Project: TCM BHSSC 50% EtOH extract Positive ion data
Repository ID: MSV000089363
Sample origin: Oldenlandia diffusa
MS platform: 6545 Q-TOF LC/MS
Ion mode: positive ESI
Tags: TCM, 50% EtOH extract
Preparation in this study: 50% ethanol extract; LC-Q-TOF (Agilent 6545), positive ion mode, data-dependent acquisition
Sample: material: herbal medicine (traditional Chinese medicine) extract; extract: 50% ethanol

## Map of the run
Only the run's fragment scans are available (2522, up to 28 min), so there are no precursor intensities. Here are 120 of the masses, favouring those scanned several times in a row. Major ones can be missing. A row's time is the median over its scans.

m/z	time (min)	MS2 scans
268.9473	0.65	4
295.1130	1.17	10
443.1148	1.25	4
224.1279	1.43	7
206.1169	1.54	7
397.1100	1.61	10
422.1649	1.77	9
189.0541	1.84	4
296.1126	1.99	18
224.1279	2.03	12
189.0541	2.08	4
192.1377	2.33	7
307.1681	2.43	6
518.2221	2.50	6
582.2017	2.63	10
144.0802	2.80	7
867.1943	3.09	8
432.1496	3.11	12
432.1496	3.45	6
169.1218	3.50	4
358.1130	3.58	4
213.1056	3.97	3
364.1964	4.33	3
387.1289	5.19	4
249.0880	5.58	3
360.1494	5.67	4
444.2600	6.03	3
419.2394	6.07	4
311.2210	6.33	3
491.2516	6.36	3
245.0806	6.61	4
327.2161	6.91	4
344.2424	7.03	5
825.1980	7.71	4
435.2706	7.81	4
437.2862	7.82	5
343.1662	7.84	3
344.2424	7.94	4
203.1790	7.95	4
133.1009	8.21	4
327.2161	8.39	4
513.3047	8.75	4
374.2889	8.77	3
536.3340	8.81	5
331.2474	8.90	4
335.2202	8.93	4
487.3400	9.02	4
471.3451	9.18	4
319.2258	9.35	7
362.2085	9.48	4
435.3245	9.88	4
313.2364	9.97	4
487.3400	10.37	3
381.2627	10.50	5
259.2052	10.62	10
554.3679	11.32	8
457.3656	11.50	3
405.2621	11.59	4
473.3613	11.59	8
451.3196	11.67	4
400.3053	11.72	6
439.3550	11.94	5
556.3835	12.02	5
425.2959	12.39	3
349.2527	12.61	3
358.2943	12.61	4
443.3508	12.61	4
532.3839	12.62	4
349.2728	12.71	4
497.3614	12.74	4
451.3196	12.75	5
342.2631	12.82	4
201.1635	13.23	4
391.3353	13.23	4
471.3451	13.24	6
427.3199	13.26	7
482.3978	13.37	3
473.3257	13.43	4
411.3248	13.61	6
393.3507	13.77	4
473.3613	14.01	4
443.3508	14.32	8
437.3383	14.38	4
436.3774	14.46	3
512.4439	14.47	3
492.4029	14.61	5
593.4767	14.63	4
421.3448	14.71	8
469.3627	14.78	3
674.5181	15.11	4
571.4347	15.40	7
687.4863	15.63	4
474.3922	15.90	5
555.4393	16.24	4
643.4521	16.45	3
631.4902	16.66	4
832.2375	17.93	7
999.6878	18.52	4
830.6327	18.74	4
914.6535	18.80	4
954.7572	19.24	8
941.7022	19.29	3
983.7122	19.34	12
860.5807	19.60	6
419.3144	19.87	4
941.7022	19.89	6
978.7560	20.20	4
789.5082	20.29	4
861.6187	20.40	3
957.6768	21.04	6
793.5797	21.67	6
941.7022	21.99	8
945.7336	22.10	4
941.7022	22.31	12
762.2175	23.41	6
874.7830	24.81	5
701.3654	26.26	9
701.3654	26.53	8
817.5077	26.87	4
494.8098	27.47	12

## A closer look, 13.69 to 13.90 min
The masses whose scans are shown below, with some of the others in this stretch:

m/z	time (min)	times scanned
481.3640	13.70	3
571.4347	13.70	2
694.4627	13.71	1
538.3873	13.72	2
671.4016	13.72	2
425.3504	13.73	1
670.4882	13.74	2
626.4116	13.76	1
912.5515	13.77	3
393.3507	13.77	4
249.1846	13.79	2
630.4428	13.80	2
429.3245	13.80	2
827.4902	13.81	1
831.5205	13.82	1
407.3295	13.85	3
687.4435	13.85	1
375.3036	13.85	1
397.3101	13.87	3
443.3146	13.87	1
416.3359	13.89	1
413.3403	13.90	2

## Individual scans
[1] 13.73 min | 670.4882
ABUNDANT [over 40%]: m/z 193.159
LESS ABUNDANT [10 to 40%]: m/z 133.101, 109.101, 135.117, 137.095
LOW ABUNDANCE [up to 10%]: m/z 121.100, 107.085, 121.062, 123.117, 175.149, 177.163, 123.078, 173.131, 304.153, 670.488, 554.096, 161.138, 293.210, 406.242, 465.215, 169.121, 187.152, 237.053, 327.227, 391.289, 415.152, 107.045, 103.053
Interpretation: Small ions: 135.117 C10H15+, 123.117 C9H15+, 109.101 C8H13+.

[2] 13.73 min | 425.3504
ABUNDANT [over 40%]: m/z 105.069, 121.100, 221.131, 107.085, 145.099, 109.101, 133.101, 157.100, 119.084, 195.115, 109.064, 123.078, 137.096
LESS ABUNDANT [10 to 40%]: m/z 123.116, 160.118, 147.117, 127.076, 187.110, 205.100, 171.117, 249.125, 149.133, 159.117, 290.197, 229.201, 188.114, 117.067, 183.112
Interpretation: Small ions: 171.117 C13H15+, 159.117 C12H15+, 149.133 C11H17+, 147.117 C11H15+, 127.076 C7H11O2+, 109.101 C8H13+, 107.085 C8H11+.

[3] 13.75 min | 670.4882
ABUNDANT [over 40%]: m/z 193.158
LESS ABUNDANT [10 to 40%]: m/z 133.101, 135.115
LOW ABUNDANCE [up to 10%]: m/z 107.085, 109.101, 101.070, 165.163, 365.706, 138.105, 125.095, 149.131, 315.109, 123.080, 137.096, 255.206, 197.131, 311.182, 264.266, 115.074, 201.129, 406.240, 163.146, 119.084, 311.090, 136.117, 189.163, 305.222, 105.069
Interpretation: Small ions: 165.163 C12H21+, 109.101 C8H13+, 101.070 C4H9N2O+.

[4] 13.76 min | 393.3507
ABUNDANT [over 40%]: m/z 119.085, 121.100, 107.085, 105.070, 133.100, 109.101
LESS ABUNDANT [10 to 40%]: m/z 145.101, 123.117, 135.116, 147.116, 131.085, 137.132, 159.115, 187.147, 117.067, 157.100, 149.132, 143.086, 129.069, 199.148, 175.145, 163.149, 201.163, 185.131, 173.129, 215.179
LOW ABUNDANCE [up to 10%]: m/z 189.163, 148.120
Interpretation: Ion formula probably C29H45+. Confidence 0.53.
Peaks:
  105.070: C8H9+
  107.085: C8H11+
  109.101: C8H13+
  119.085: C9H11+
  123.117: C9H15+
  129.069: C10H9+
  131.085: C10H11+
  135.116: C10H15+
  137.132: C10H17+
  143.086: C11H11+
  145.101: C11H13+
  147.116: C11H15+
  149.132: C11H17+
  157.100: C12H13+
  159.115: C12H15+
  185.131: C14H17+
  187.147: C14H19+
  189.163: C14H21+
  199.148: C15H19+
  201.163: C15H21+
  215.179: C16H23+

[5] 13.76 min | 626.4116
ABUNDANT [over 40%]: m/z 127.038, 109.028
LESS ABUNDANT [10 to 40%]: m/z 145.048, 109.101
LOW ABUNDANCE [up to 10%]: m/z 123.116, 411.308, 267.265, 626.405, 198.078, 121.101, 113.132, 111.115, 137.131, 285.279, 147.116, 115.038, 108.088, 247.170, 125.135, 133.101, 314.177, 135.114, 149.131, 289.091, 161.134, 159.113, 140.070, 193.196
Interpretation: Ion formula probably C30H60NO12+. Confidence 0.59.
Possible structures for C30H56O12 [M+NH4]+ (probability):
  CCCCCCCCCCCCCCCCCC(=O)OC1(CO)OC(COC2OC(CO)C(O)C(O)C2O)C(O)C1O 0.11
  CCCCCCCCCCCCCCCCCC(=O)OCC1OC(OC2(CO)OC(CO)C(O)C2O)C(O)C(O)C1O 0.10
  CCCCCCCCCCCCCCCCCC(=O)OCC1(OC2OC(CO)C(O)C(O)C2O)OC(CO)C(O)C1O 0.07
  CCCCCCCCCCCCCCCCCC(=O)OC1C(OC2(CO)OC(CO)C(O)C2O)OC(CO)C(O)C1O 0.07
  CCCCCCCCCCCCCCCCCC(=O)OCC1OC(CO)(OC2OC(CO)C(O)C(O)C2O)C(O)C1O 0.03
  none of these 0.62
Peaks:
  109.028: C6H5O2+
  109.101: C8H13+
  113.132: C8H17+
  123.116: C9H15+
  127.038: C6H7O3+
  137.131: C10H17+
  145.048: C6H9O4+
  147.116: C11H15+
  285.279: C18H37O2+
  626.405: precursor

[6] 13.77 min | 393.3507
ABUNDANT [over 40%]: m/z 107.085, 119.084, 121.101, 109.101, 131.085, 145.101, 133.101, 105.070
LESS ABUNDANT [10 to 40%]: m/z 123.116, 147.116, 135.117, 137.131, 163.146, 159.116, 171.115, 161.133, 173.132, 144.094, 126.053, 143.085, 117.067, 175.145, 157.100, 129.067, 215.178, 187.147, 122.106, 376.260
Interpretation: Ion formula probably C29H45+. Confidence 0.53.
Peaks:
  105.070: C8H9+
  107.085: C8H11+
  109.101: C8H13+
  119.084: C9H11+
  123.116: C9H15+
  131.085: C10H11+
  135.117: C10H15+
  137.131: C10H17+
  143.085: C11H11+
  145.101: C11H13+
  147.116: C11H15+
  157.100: C12H13+
  159.116: C12H15+
  161.133: C12H17+
  163.146: C12H19+
  171.115: C13H15+
  173.132: C13H17+
  187.147: C14H19+
  215.178: C16H23+

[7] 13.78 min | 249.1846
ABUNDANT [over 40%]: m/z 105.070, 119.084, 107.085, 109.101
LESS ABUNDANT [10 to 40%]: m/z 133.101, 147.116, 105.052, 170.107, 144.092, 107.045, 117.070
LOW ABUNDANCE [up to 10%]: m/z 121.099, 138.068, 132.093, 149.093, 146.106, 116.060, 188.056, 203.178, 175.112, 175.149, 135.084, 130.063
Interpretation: Ion formula C16H25O2+; adduct and structure open. Confidence 1.00.
Peaks:
  105.070: C8H9+
  107.085: C8H11+
  109.101: C8H13+
  117.070: C9H9+
  119.084: C9H11+
  147.116: C11H15+
  175.112: C12H15O+ loss of C4H10O
  203.178: C15H23+ loss of CH2O2

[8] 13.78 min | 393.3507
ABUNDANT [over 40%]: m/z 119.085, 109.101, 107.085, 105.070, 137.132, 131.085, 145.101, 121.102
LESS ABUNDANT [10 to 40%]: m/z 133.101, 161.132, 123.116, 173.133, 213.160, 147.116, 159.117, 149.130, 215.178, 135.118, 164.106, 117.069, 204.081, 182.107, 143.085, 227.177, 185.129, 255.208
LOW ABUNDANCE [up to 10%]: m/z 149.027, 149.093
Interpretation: Ion formula probably C29H45+. Confidence 0.53.
Peaks:
  105.070: C8H9+
  107.085: C8H11+
  109.101: C8H13+
  117.069: C9H9+
  119.085: C9H11+
  123.116: C9H15+
  131.085: C10H11+
  137.132: C10H17+
  143.085: C11H11+
  145.101: C11H13+
  147.116: C11H15+
  159.117: C12H15+
  161.132: C12H17+
  173.133: C13H17+
  215.178: C16H23+
  227.177: C17H23+
  255.208: C19H27+

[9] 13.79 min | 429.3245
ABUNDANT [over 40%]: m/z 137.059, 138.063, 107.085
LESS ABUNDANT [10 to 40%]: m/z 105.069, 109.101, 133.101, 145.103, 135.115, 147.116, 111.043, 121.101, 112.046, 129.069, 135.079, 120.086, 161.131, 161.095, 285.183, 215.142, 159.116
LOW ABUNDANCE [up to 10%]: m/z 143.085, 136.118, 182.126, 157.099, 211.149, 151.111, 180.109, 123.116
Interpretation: Small ions: 159.116 C12H15+, 143.085 C11H11+, 123.116 C9H15+, 109.101 C8H13+, 107.085 C8H11+.

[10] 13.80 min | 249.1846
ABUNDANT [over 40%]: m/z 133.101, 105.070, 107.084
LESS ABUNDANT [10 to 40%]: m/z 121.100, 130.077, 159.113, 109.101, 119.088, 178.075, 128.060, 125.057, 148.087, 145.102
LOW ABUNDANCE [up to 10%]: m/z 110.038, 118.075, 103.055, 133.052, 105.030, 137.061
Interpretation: Ion formula C16H25O2+; adduct and structure open. Confidence 0.93.
Peaks:
  103.055: C8H7+
  105.070: C8H9+
  107.084: C8H11+
  109.101: C8H13+
  145.102: C11H13+

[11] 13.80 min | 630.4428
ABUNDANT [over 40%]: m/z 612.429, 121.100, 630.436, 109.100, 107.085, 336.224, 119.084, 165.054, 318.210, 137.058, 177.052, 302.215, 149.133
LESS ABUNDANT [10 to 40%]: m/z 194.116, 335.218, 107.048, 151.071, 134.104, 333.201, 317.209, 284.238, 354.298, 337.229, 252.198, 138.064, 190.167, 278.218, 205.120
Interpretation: Mass differences fit H2O to 612.429. Small ions: 149.133 C11H17+.

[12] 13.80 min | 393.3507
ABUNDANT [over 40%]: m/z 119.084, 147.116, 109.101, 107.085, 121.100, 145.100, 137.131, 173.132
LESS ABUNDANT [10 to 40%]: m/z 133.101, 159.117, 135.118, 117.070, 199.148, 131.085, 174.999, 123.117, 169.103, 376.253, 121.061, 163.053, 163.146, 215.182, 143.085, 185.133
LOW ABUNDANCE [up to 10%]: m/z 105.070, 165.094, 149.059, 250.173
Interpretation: Ion formula probably C29H45+. Confidence 0.53.
Peaks:
  105.070: C8H9+
  107.085: C8H11+
  109.101: C8H13+
  117.070: C9H9+
  119.084: C9H11+
  123.117: C9H15+
  131.085: C10H11+
  137.131: C10H17+
  143.085: C11H11+
  145.100: C11H13+
  147.116: C11H15+
  159.117: C12H15+
  173.132: C13H17+
  185.133: C14H17+
  199.148: C15H19+

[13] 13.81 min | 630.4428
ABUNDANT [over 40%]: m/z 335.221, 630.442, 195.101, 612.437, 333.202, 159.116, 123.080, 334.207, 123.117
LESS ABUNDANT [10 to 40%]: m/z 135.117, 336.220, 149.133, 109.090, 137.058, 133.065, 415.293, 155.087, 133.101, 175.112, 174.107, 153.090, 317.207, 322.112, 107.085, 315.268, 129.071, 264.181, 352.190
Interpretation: Small ions: 159.116 C12H15+, 149.133 C11H17+, 135.117 C10H15+, 123.117 C9H15+.

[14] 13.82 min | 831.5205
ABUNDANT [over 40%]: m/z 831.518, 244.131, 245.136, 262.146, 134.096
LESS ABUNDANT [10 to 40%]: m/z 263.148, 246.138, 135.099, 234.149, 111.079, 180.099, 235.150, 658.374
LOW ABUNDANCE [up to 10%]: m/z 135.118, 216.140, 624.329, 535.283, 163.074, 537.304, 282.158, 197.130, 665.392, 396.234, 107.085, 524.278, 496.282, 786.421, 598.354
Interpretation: Small ions: 135.118 C10H15+, 134.096 C9H12N+, 107.085 C8H11+.

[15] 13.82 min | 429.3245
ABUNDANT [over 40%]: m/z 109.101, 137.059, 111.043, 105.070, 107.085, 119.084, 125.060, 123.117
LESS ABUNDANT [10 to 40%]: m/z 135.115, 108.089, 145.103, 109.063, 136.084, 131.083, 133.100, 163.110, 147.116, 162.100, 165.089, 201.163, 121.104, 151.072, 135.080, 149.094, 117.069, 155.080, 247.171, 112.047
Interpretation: Small ions: 125.060 C7H9O2+, 123.117 C9H15+, 109.101 C8H13+, 107.085 C8H11+, 105.070 C8H9+.

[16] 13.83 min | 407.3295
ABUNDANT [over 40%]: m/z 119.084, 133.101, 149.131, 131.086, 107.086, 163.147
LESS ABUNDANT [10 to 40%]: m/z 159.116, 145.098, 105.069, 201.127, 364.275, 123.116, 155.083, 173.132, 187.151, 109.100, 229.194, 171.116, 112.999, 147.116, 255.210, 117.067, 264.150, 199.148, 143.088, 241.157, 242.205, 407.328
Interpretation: Tentative formulas, best first: C29H43O+ 0.66. Assuming C29H43O+: fragments: 255.210 C19H27+, 241.157 C17H21O+, 229.194 C17H25+, 201.127 C14H17O+, 199.148 C15H19+, 173.132 C13H17+, 171.116 C13H15+, 163.147 C12H19+, 159.116 C12H15+, 149.131 C11H17+, 147.116 C11H15+, 131.086 C10H11+, 123.116 C9H15+, 119.084 C9H11+, 109.100 C8H13+, 107.086 C8H11+, 105.069 C8H9+. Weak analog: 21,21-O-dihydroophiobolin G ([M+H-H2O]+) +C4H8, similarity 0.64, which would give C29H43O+.

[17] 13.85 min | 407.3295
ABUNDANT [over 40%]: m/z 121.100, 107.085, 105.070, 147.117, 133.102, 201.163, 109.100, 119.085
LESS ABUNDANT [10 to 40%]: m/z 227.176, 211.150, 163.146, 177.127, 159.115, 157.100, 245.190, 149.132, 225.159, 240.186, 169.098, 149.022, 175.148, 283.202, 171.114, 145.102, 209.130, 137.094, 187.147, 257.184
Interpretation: [M+Na]+ of C27H44O; best candidate, uncertain: Vitamin D3, C=C1CCC(O)CC1=CC=C1CCCC2(C)C1CCC2C(C)CCCC(C)C. Confidence 0.56.
Peaks:
  105.070: C8H9+
  107.085: C8H11+
  109.100: C8H13+
  119.085: C9H11+
  145.102: C11H13+
  147.117: C11H15+
  149.132: C11H17+
  157.100: C12H13+
  175.148: C13H19+
  177.127: C12H17O+
  187.147: C14H19+
  201.163: C15H21+
  245.190: C17H25O+

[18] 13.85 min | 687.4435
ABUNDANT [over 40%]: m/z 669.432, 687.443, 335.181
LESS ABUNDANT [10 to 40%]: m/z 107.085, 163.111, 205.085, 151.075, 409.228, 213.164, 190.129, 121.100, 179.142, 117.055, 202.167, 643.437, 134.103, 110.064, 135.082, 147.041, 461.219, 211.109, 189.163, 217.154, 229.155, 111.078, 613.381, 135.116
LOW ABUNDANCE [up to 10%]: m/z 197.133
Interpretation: Mass differences fit H2O to 669.432. Small ions: 107.085 C8H11+.

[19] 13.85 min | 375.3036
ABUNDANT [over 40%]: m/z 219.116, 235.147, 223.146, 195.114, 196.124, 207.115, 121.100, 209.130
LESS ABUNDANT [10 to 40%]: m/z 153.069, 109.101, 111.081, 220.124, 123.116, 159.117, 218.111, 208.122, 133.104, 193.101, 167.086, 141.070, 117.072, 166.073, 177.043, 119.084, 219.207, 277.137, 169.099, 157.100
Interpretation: Tentative formulas, best first: C28H39+ 0.66; C20H43N2O2S+ 0.32. Assuming C28H39+: assigned product ions: 235.147 C18H19+, 223.146 C17H19+, 219.116 C17H15+, 209.130 C16H17+, 207.115 C16H15+, 195.114 C15H15+, 193.101 C15H13+, 167.086 C13H11+, 159.117 C12H15+, 157.100 C12H13+, 153.069 C12H9+, 141.070 C11H9+, 123.116 C9H15+, 119.084 C9H11+, 109.101 C8H13+.

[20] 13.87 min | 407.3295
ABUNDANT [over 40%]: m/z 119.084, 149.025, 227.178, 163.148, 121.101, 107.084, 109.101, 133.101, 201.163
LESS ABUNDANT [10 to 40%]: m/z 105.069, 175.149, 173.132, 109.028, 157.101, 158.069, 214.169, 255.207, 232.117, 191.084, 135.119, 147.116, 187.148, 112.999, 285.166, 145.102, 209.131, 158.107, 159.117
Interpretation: Small ions: 173.132 C13H17+, 163.148 C12H19+, 159.117 C12H15+, 157.101 C12H13+, 145.102 C11H13+, 109.101 C8H13+, 105.069 C8H9+.

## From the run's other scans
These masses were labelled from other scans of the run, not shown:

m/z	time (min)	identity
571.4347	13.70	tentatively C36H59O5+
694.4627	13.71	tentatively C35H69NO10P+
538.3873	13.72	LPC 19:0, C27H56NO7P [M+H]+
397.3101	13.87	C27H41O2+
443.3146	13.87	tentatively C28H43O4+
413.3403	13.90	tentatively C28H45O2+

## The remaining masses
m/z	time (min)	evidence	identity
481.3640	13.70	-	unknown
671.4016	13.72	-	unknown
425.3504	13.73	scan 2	unknown
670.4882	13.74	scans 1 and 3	unknown
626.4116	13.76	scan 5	tentatively C30H60NO12+
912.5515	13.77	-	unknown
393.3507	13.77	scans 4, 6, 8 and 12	tentatively C29H45+
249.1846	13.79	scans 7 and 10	C16H25O2+
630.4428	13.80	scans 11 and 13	unknown
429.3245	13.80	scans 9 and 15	unknown
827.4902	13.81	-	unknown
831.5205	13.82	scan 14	unknown
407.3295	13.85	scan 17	tentatively Vitamin D3, C27H44O [M+Na]+
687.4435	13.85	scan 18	unknown
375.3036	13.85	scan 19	unknown
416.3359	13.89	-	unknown